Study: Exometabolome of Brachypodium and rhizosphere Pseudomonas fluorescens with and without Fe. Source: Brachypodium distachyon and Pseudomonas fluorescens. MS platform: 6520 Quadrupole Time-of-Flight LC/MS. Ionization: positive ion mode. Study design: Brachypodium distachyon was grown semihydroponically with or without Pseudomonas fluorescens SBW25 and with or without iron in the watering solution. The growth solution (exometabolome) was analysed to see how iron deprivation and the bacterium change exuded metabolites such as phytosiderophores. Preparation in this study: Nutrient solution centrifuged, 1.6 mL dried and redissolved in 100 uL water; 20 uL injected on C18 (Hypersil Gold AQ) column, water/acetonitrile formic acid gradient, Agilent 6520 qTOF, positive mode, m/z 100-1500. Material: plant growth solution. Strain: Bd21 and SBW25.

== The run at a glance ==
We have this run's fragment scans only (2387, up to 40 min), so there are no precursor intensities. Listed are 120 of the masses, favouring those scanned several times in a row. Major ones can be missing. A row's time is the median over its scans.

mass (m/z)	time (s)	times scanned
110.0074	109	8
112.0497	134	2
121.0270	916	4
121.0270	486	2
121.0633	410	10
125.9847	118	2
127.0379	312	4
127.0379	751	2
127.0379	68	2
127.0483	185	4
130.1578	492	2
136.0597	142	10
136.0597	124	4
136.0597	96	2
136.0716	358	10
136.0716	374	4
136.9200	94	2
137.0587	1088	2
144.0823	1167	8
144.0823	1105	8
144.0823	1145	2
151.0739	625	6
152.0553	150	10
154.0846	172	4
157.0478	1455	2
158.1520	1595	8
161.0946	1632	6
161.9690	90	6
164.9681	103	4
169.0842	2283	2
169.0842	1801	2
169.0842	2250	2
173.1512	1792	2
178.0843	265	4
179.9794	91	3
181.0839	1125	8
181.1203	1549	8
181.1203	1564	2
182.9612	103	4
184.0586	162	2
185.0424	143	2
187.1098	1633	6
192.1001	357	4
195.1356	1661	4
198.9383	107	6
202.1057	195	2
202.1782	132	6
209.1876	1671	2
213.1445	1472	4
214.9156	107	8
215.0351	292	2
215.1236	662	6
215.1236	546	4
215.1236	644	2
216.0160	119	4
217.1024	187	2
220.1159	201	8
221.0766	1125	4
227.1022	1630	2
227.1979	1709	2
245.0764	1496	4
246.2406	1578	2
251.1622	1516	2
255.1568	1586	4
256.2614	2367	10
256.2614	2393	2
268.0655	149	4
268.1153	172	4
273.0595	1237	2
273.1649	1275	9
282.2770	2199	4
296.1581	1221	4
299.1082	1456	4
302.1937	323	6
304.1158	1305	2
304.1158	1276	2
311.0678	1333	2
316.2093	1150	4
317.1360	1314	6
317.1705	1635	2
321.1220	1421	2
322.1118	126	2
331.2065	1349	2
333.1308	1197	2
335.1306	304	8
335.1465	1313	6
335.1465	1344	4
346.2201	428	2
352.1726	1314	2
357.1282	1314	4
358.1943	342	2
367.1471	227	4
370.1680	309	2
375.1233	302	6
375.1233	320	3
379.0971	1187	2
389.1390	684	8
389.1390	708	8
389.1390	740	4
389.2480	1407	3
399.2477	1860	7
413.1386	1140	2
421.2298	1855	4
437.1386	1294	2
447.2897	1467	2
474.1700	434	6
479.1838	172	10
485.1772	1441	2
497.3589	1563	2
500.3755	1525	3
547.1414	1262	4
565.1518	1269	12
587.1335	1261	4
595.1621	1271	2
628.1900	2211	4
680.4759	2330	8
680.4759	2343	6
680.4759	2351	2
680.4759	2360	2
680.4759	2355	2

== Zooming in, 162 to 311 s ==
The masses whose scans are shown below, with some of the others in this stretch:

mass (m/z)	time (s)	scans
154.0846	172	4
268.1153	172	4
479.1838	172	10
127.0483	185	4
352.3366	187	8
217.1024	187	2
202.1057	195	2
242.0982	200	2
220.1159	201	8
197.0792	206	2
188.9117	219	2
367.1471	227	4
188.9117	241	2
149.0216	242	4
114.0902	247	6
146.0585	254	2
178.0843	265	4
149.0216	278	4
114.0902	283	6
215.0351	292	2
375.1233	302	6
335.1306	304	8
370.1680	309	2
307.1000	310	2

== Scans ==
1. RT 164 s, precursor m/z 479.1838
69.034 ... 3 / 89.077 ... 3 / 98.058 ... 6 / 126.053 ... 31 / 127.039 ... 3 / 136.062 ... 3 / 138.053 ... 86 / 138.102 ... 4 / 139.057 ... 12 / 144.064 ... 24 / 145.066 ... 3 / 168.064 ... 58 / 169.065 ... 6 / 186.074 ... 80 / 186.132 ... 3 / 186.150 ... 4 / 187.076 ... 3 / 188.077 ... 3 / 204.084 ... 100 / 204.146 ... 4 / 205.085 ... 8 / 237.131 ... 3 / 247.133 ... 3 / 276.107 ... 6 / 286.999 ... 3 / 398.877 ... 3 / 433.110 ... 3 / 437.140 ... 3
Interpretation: [M+H-H2O]+ of C19H32N2O13; probably (NAG)(NAM)-None, CC(=O)NC1C(OC2C(CO)OC(O)C(NC(C)=O)C2OC(C)C(=O)O)OC(CO)C(O)C1O or a near isomer.
Peak assignments: m/z 126.053 C6H8NO2+; m/z 138.053 C7H8NO2+; m/z 144.064 C6H10NO3+; m/z 168.064 C8H10NO3+; m/z 186.074 C8H12NO4+; m/z 204.084 C8H14NO5+; m/z 276.107 C11H18NO7+
Chance of each structure: (NAG)(NAM)-None, CC(=O)NC1C(OC2C(CO)OC(O)C(NC(C)=O)C2OC(C)C(=O)O)OC(CO)C(O)C1O as [M+H-H2O]+: 0.47; (NAG)(anNAM)-None, CC(=O)NC1C(OC2C3COC(O3)C(NC(C)=O)C2OC(C)C(=O)O)OC(CO)C(O)C1O as [M+H]+: 0.07; beta-MurNAc-(1->4)-GlcpNAc, CC(=O)NC1C(O)OC(CO)C(OC2OC(CO)C(O)C(OC(C)C(=O)O)C2NC(C)=O)C1O as [M+H-H2O]+: 0.07; CC(=O)NC1C(OC(=O)C(C)OC2C(O)C(CO)OC(O)C2NC(C)=O)OC(CO)C(O)C1O as [M+H-H2O]+: 0.03; not listed: 0.36

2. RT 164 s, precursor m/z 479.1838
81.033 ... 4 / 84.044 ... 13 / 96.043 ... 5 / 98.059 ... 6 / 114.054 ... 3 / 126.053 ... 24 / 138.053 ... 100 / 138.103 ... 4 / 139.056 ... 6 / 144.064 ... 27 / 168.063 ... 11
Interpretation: Composition C19H31N2O12+; not identified further.
Peak assignments: m/z 84.044 C4H6NO+; m/z 96.043 C5H6NO+; m/z 98.059 C5H8NO+; m/z 126.053 C6H8NO2+; m/z 138.053 C7H8NO2+; m/z 144.064 C6H10NO3+

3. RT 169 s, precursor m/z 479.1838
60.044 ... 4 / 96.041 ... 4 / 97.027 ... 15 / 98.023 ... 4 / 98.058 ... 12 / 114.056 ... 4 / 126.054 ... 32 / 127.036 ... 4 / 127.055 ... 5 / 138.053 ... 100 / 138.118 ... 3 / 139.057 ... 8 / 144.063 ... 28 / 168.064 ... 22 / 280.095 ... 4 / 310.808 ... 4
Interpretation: Composition C19H31N2O12+; not identified further.
Peak assignments: m/z 97.027 C5H5O2+; m/z 126.054 C6H8NO2+; m/z 138.053 C7H8NO2+; m/z 144.063 C6H10NO3+; m/z 168.064 C8H10NO3+

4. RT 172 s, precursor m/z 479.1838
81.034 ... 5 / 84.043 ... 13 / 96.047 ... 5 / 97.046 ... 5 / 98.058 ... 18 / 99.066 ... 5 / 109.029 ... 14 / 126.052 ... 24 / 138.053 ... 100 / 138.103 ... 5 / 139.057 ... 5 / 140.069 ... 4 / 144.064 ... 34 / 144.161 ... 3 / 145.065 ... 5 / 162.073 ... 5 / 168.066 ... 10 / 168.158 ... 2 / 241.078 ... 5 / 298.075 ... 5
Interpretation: Composition C19H31N2O12+; not identified further.
Peak assignments: m/z 81.034 C5H5O+; m/z 84.043 C4H6NO+; m/z 98.058 C5H8NO+; m/z 138.053 C7H8NO2+; m/z 144.064 C6H10NO3+; m/z 241.078 C10H13N2O5+; m/z 298.075 C9H16NO10+

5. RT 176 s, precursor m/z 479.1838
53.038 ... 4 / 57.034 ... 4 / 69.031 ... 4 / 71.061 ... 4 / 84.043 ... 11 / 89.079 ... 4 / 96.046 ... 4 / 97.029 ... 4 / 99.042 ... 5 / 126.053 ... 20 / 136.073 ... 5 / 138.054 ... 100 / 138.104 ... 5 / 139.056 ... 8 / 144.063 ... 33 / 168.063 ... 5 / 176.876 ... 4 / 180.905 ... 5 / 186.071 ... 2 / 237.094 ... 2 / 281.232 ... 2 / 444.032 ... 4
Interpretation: Composition C19H31N2O12+; not identified further.
Peak assignments: m/z 53.038 C4H5+; m/z 57.034 C3H5O+; m/z 84.043 C4H6NO+; m/z 126.053 C6H8NO2+; m/z 138.054 C7H8NO2+; m/z 144.063 C6H10NO3+

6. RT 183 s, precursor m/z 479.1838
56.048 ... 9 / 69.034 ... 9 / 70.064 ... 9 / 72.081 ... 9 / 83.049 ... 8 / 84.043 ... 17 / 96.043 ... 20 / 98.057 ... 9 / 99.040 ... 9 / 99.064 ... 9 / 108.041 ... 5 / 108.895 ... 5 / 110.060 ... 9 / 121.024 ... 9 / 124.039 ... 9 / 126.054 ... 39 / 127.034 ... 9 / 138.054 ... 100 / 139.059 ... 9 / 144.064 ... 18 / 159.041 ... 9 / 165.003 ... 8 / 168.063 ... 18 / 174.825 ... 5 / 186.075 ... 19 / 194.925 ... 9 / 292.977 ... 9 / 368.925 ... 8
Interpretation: Composition C19H31N2O12+; not identified further.
Peak assignments: m/z 56.048 C3H6N+; m/z 69.034 C4H5O+; m/z 70.064 C4H8N+; m/z 83.049 C5H7O+; m/z 84.043 C4H6NO+; m/z 96.043 C5H6NO+; m/z 110.060 C6H8NO+; m/z 121.024 C2H5N2O4+; m/z 124.039 C6H6NO2+; m/z 126.054 C6H8NO2+; m/z 138.054 C7H8NO2+; m/z 144.064 C6H10NO3+; m/z 186.075 C8H12NO4+; m/z 292.977 C8H5O12+

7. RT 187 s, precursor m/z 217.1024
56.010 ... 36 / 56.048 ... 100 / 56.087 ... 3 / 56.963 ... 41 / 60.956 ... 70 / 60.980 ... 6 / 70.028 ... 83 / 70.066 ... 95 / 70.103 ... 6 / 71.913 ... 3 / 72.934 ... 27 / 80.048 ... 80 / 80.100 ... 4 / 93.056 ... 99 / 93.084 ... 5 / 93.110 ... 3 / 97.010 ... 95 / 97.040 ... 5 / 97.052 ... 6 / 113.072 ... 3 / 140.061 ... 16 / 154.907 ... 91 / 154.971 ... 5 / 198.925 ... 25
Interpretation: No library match. No formula scored well.

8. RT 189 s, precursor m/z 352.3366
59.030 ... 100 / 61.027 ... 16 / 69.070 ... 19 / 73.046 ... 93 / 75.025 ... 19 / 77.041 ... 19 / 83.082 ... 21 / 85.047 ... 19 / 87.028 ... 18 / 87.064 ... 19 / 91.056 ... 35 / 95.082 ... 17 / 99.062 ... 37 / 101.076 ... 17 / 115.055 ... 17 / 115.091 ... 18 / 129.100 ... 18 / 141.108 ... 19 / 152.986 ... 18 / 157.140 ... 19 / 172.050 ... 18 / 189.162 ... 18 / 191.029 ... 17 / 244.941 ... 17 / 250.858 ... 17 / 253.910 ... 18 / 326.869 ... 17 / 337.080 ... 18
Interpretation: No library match. No formula scored well. Small ions: 69.070 C5H9+, 61.027 C2H5O2+.

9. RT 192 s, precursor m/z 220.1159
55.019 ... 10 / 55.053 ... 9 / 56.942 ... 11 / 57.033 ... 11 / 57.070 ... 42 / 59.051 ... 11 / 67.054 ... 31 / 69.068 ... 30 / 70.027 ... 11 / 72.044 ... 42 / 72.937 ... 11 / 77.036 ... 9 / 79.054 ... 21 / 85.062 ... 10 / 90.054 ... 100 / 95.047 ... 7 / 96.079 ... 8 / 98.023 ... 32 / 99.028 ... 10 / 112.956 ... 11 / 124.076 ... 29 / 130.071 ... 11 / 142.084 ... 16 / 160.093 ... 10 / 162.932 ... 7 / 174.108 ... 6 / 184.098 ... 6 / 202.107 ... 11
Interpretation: Level 3: C9H17NO5 | [M+H]+ | pantothenic acid or isomer | O=C(NCCC(=O)O)C(O)C(C)(C)CO.
Peak assignments: m/z 55.053 C4H7+; m/z 57.070 C4H9+; m/z 67.054 C5H7+; m/z 69.068 C5H9+; m/z 72.044 C3H6NO+; m/z 90.054 C3H8NO2+; m/z 98.023 C4H4NO2+; m/z 202.107 C9H16NO4+

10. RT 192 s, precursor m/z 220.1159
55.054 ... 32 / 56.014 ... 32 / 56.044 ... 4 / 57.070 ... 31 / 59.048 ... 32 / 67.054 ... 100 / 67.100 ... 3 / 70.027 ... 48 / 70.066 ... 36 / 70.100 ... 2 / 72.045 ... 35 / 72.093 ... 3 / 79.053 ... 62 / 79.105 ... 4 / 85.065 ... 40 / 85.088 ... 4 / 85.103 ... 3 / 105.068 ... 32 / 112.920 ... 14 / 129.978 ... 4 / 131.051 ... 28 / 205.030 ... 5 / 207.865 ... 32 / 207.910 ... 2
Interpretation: Likely pantothenic acid, CC(C)(CO)C(O)C(=O)NCCC(=O)O (C9H17NO5, [M+H]+).
Peak assignments: m/z 55.054 C4H7+; m/z 56.014 C2H2NO+; m/z 57.070 C4H9+; m/z 59.048 C3H7O+; m/z 67.054 C5H7+; m/z 70.027 C3H4NO+; m/z 72.045 C3H6NO+; m/z 79.053 C6H7+; m/z 85.065 C5H9O+; m/z 105.068 C8H9+
Chance of each structure for C9H17NO5 [M+H]+: pantothenic acid, CC(C)(CO)C(O)C(=O)NCCC(=O)O: 0.80; 3-[(2,4-dihydroxy-4-methylpentanoyl)amino]propanoic acid, CC(C)(O)CC(O)C(=O)NCCC(=O)O: 0.07; not listed: 0.13

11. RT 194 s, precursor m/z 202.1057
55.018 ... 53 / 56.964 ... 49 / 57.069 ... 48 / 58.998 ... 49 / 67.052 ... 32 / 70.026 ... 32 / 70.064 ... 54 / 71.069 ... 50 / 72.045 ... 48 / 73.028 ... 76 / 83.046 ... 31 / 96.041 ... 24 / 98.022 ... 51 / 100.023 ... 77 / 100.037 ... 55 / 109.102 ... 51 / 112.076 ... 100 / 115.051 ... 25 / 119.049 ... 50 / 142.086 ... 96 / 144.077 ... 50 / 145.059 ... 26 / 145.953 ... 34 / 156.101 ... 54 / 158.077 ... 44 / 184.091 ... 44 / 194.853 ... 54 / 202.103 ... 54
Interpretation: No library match. No formula scored well. Losses from the precursor: CH2O2 to 156.101, C5H8O4 to 70.064. Small ions: 156.101 C8H14NO2+, 145.059 C5H9N2O3+, 142.086 C7H12NO2+, 98.022 C4H4NO2+, 73.028 C3H5O2+, 70.064 C4H8N+, 57.069 C4H9+, 55.018 C3H3O+. Possible markers: 70.064 (proline immonium).

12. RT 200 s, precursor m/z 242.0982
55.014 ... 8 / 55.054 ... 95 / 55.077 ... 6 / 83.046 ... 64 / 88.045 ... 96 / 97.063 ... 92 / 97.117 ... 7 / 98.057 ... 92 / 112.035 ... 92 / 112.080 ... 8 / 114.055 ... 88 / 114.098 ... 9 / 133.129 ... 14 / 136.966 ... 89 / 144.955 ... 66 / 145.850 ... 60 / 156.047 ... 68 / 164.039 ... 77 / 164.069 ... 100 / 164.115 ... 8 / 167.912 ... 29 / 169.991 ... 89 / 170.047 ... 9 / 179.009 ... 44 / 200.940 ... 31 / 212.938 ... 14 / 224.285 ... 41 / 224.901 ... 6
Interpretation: Elutes with scan 10, and together they fit one molecule, C9H17NO5, as [M+H]+ there and [M+Na]+ here. The ion is then C9H17NNaO5+.

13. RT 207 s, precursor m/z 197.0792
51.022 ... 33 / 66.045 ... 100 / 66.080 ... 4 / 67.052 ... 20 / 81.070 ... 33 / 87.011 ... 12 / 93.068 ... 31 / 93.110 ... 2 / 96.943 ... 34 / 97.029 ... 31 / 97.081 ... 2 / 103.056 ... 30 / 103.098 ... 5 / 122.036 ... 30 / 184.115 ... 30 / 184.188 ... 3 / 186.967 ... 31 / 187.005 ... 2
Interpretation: Best ion formula, uncertain: C10H13O4+.
Peak assignments: m/z 51.022 C4H3+; m/z 81.070 C6H9+; m/z 93.068 C7H9+; m/z 122.036 C7H6O2+•
Chance of each structure for C10H12O4 [M+H]+: Methyl 3,5-dimethoxybenzoate, COC(=O)c1cc(OC)cc(OC)c1: 0.14; (5-oxo-4-oxatricyclo[4.2.1.03,7]nonan-2-yl) acetate, CC(=O)OC1C2CC3C(=O)OC1C3C2: 0.05; (2-hydroxy-5-methoxyphenyl)methyl acetate, COc1ccc(O)c(COC(C)=O)c1: 0.03; not listed: 0.78

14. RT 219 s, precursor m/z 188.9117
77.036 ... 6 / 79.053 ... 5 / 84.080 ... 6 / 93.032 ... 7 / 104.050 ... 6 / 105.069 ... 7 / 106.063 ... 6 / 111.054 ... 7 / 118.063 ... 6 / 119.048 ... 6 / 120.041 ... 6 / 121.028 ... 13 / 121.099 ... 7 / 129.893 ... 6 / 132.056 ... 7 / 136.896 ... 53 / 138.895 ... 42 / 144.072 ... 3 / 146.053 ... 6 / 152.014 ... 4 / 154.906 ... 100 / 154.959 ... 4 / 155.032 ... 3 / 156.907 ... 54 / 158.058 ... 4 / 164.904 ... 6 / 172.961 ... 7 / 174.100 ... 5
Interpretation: Likely inorganic or metal-containing ion.

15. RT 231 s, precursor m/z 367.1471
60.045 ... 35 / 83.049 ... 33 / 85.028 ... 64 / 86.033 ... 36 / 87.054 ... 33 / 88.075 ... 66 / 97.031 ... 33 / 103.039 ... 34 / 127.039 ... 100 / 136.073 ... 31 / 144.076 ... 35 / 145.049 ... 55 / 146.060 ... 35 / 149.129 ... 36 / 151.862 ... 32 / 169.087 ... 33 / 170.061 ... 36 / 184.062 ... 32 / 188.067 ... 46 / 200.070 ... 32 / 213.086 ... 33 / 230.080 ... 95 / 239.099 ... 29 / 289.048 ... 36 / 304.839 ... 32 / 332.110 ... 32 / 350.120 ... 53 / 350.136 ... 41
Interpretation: Ion C17H23N2O7+, likely [M+H]+ of C17H22N2O7; structure open. This scan alone may not settle the call.
Peak assignments: m/z 60.045 C2H6NO+; m/z 83.049 C5H7O+; m/z 85.028 C4H5O2+; m/z 87.054 C3H7N2O+; m/z 88.075 C4H10NO+; m/z 103.039 C4H7O3+; m/z 136.073 C8H10NO+; m/z 145.049 C6H9O4+; m/z 169.087 C12H11N+•; m/z 184.062 C11H8N2O+•; m/z 200.070 C12H10NO2+; m/z 213.086 C9H13N2O4+; m/z 230.080 C13H12NO3+; m/z 332.110 C17H18NO6+; m/z 350.120 C17H20NO7+

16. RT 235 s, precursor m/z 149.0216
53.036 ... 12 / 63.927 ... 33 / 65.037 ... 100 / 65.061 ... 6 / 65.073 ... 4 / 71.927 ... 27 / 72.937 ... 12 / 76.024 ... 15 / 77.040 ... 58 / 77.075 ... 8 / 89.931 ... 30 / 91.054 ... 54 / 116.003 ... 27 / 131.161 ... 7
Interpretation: Best ion formula, uncertain: C8H5O3+. This scan alone may not settle the call. Some main peaks are unassigned, so the spectrum may be mixed.

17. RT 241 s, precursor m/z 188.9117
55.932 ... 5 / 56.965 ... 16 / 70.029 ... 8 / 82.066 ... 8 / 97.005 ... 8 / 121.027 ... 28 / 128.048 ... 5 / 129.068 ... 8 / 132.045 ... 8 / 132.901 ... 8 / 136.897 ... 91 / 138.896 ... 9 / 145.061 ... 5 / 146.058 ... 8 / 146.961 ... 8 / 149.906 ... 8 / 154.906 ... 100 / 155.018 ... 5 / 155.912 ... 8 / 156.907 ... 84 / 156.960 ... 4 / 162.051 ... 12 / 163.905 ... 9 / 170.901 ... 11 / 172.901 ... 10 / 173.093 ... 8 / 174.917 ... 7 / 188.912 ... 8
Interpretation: Likely inorganic or metal-containing ion.

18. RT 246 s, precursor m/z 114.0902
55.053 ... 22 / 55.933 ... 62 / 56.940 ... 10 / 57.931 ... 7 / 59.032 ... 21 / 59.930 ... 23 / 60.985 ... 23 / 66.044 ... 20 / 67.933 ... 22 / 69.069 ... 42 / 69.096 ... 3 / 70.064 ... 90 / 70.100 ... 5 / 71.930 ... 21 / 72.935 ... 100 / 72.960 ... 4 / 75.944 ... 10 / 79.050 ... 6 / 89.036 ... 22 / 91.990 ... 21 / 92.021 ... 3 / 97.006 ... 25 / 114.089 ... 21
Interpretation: Ion C6H12NO+, likely [M+H]+ of C6H11NO; structure open. Some main peaks are unassigned, so the spectrum may be mixed.

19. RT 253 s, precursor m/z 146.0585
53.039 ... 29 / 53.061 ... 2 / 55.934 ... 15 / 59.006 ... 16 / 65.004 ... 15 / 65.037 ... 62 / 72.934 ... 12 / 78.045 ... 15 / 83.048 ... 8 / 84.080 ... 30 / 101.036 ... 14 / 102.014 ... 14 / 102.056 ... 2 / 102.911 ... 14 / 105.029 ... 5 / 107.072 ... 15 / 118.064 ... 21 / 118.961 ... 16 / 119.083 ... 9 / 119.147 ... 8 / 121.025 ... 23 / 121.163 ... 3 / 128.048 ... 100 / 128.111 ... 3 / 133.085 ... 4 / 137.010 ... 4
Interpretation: Best ion formula, uncertain: C9H8NO+.
Peak assignments: m/z 53.039 C4H5+; m/z 65.037 C5H5+; m/z 78.045 C6H6+•; m/z 118.064 C8H8N+; m/z 128.048 C9H6N+

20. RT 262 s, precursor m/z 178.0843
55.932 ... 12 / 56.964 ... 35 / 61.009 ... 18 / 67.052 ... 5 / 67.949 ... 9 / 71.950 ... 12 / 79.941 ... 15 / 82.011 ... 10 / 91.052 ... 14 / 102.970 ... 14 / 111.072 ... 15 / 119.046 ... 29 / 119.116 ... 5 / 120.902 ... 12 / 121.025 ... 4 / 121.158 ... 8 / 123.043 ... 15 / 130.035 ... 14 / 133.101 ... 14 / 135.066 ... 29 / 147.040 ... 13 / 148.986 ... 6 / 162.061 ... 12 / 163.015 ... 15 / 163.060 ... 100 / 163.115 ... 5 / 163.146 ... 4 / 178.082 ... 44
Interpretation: Ion C10H12NO2+, likely [M+H]+ of C10H11NO2; structure open. Some main peaks are unassigned, so the spectrum may be mixed.

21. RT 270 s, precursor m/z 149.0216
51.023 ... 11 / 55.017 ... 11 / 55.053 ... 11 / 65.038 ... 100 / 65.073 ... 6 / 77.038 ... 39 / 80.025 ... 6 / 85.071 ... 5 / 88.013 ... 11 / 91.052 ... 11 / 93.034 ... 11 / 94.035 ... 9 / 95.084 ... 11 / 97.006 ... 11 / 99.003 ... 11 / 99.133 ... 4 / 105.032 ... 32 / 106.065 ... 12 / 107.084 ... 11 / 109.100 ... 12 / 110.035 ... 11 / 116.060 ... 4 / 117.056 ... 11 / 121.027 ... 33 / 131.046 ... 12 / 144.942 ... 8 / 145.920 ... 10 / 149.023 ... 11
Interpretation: Composition C8H5O3+; not identified further.
Peak assignments: m/z 51.023 C4H3+; m/z 65.038 C5H5+; m/z 77.038 C6H5+; m/z 93.034 C6H5O+; m/z 105.032 C7H5O+; m/z 121.027 C7H5O2+; m/z 149.023 C8H5O3+ (precursor)

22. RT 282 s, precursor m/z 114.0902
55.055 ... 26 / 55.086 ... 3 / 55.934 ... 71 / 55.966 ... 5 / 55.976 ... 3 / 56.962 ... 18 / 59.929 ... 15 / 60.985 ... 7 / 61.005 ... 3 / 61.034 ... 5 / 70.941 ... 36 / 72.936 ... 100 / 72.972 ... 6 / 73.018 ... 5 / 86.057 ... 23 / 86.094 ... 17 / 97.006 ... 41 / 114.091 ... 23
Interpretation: Best ion formula, uncertain: C6H12NO+. Some main peaks are unassigned, so the spectrum may be mixed.

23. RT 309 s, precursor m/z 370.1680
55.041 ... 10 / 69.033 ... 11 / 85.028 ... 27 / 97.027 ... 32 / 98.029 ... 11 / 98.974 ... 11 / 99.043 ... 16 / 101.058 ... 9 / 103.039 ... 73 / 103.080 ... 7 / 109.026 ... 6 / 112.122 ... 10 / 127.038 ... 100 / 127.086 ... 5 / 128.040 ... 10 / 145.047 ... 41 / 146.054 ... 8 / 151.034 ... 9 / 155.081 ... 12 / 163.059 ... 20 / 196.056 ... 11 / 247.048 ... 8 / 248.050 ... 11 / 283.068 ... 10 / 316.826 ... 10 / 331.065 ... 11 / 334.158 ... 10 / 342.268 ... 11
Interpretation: Ion C14H28NO10+, likely [M+NH4]+ of C14H24O10; structure open.
Peak assignments: m/z 69.033 C4H5O+; m/z 85.028 C4H5O2+; m/z 97.027 C5H5O2+; m/z 99.043 C5H7O2+; m/z 101.058 C5H9O2+; m/z 103.039 C4H7O3+; m/z 127.038 C6H7O3+; m/z 145.047 C6H9O4+; m/z 163.059 C6H11O5+
Chance of each structure for C14H24O10 [M+NH4]+: CCOC1OC(COC(=O)CC(C)(O)CC(=O)O)C(O)C(O)C1O: 0.22; CCOC1OC(CO)C(OC(=O)CC(C)(O)CC(=O)O)C(O)C1O: 0.07; not listed: 0.71

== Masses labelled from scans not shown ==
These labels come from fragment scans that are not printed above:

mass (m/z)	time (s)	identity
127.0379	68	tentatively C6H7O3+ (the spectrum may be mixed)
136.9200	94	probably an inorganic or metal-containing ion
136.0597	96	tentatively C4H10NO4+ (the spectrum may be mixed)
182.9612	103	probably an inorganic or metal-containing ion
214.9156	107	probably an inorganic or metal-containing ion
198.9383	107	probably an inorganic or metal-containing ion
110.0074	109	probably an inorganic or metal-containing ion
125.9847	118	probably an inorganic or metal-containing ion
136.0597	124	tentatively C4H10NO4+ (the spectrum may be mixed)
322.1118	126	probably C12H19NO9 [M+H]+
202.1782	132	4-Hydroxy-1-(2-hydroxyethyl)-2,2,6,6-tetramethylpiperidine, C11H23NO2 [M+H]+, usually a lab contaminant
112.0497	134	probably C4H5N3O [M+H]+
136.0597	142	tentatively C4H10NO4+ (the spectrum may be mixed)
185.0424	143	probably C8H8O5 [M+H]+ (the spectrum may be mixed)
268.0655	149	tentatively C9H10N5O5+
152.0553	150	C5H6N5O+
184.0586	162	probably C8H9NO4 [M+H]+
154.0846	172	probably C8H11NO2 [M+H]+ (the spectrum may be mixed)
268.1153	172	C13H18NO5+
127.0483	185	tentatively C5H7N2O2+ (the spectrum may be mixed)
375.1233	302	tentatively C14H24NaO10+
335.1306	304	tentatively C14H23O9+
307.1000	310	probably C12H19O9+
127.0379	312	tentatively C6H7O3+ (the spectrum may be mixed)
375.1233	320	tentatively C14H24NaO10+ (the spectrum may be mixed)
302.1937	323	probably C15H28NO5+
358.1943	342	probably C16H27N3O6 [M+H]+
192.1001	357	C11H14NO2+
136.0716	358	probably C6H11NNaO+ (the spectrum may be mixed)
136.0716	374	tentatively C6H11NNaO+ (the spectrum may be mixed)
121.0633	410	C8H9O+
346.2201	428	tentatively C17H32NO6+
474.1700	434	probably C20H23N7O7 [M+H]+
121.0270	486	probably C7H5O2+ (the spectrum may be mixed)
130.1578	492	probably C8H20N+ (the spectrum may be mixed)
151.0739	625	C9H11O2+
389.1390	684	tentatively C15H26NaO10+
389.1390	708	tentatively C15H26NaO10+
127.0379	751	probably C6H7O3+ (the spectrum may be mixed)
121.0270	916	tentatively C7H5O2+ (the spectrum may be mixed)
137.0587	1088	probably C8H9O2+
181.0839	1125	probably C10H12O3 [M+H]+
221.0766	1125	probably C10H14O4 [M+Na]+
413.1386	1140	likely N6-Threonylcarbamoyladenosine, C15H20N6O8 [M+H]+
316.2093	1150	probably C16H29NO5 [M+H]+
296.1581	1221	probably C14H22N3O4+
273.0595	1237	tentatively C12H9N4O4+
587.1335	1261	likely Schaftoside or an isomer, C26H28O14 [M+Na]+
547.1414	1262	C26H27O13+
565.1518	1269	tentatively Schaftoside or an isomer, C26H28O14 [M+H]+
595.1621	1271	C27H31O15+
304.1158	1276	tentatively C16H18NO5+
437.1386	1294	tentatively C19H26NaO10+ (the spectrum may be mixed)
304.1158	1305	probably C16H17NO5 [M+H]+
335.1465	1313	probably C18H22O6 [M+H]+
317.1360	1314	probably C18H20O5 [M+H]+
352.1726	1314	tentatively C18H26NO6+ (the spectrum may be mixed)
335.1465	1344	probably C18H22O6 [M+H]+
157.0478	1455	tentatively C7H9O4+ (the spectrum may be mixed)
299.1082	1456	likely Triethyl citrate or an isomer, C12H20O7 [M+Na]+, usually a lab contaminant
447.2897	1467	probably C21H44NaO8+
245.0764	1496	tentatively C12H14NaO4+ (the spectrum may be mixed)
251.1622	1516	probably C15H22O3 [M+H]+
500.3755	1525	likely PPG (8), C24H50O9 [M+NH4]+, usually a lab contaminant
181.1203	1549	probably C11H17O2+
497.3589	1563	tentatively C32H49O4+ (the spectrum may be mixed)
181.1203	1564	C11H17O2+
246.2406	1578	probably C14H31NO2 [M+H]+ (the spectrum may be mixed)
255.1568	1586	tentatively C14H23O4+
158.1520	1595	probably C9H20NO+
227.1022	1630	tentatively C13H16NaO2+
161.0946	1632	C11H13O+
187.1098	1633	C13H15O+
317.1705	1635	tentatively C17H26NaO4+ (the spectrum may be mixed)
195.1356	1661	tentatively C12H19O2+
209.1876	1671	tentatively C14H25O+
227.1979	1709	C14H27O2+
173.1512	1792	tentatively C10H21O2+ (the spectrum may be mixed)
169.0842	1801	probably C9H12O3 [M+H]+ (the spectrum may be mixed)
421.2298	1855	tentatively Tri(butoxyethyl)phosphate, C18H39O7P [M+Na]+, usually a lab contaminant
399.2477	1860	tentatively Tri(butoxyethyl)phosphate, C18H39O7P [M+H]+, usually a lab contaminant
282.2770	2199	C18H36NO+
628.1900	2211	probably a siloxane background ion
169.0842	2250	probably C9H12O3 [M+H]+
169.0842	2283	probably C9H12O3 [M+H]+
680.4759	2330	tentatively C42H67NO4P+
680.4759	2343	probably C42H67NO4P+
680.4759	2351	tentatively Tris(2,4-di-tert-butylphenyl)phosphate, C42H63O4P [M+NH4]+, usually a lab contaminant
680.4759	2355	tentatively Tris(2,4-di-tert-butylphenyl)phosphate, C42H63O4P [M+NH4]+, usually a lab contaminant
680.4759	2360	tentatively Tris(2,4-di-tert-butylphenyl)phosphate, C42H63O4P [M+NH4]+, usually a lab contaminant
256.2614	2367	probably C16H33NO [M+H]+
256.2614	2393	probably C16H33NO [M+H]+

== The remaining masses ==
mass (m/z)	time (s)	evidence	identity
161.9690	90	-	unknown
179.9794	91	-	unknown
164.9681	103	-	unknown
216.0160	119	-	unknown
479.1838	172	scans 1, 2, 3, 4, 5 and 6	likely (NAG)(NAM)-None or an isomer, C19H32N2O13 [M+H-H2O]+
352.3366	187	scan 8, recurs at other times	unknown (perhaps background, or a peak's tail)
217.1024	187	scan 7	unknown
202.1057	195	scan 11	unknown
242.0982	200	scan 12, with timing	probably [M+Na]+ of the molecule that gives 220.1159 (likely pantothenic acid)
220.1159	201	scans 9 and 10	likely pantothenic acid, C9H17NO5 [M+H]+
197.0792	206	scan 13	tentatively C10H13O4+
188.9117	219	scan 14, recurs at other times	probably an inorganic or metal-containing ion (perhaps background, or a peak's tail)
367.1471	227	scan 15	probably C17H22N2O7 [M+H]+
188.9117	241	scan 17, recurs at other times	probably an inorganic or metal-containing ion (perhaps background, or a peak's tail)
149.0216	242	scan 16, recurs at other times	tentatively C8H5O3+ (the spectrum may be mixed) (perhaps background, or a peak's tail)
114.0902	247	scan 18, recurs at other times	probably C6H11NO [M+H]+ (the spectrum may be mixed) (perhaps background, or a peak's tail)
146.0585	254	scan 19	tentatively C9H8NO+
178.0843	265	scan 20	probably C10H11NO2 [M+H]+ (the spectrum may be mixed)
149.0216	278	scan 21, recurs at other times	C8H5O3+ (perhaps background, or a peak's tail)
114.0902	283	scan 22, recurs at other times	tentatively C6H12NO+ (the spectrum may be mixed) (perhaps background, or a peak's tail)
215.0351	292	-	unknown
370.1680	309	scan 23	probably C14H24O10 [M+NH4]+
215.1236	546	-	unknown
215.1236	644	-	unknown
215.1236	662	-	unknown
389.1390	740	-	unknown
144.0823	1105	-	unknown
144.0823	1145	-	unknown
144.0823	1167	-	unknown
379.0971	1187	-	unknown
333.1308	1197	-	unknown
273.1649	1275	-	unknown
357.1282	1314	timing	probably [M+Na]+ of the molecule that gives 335.1465 (C18H22O6)
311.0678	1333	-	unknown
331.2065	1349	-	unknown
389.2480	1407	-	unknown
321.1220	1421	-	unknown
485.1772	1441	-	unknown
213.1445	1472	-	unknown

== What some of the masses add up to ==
- At 201 s, 2 masses probably come from one molecule, likely pantothenic acid (C9H17NO5): 220.1159 [M+H]+ and 242.0982 [M+Na]+.
- At 1313 s, 2 masses probably come from one molecule, C18H22O6: 335.1465 [M+H]+ and 357.1282 [M+Na]+.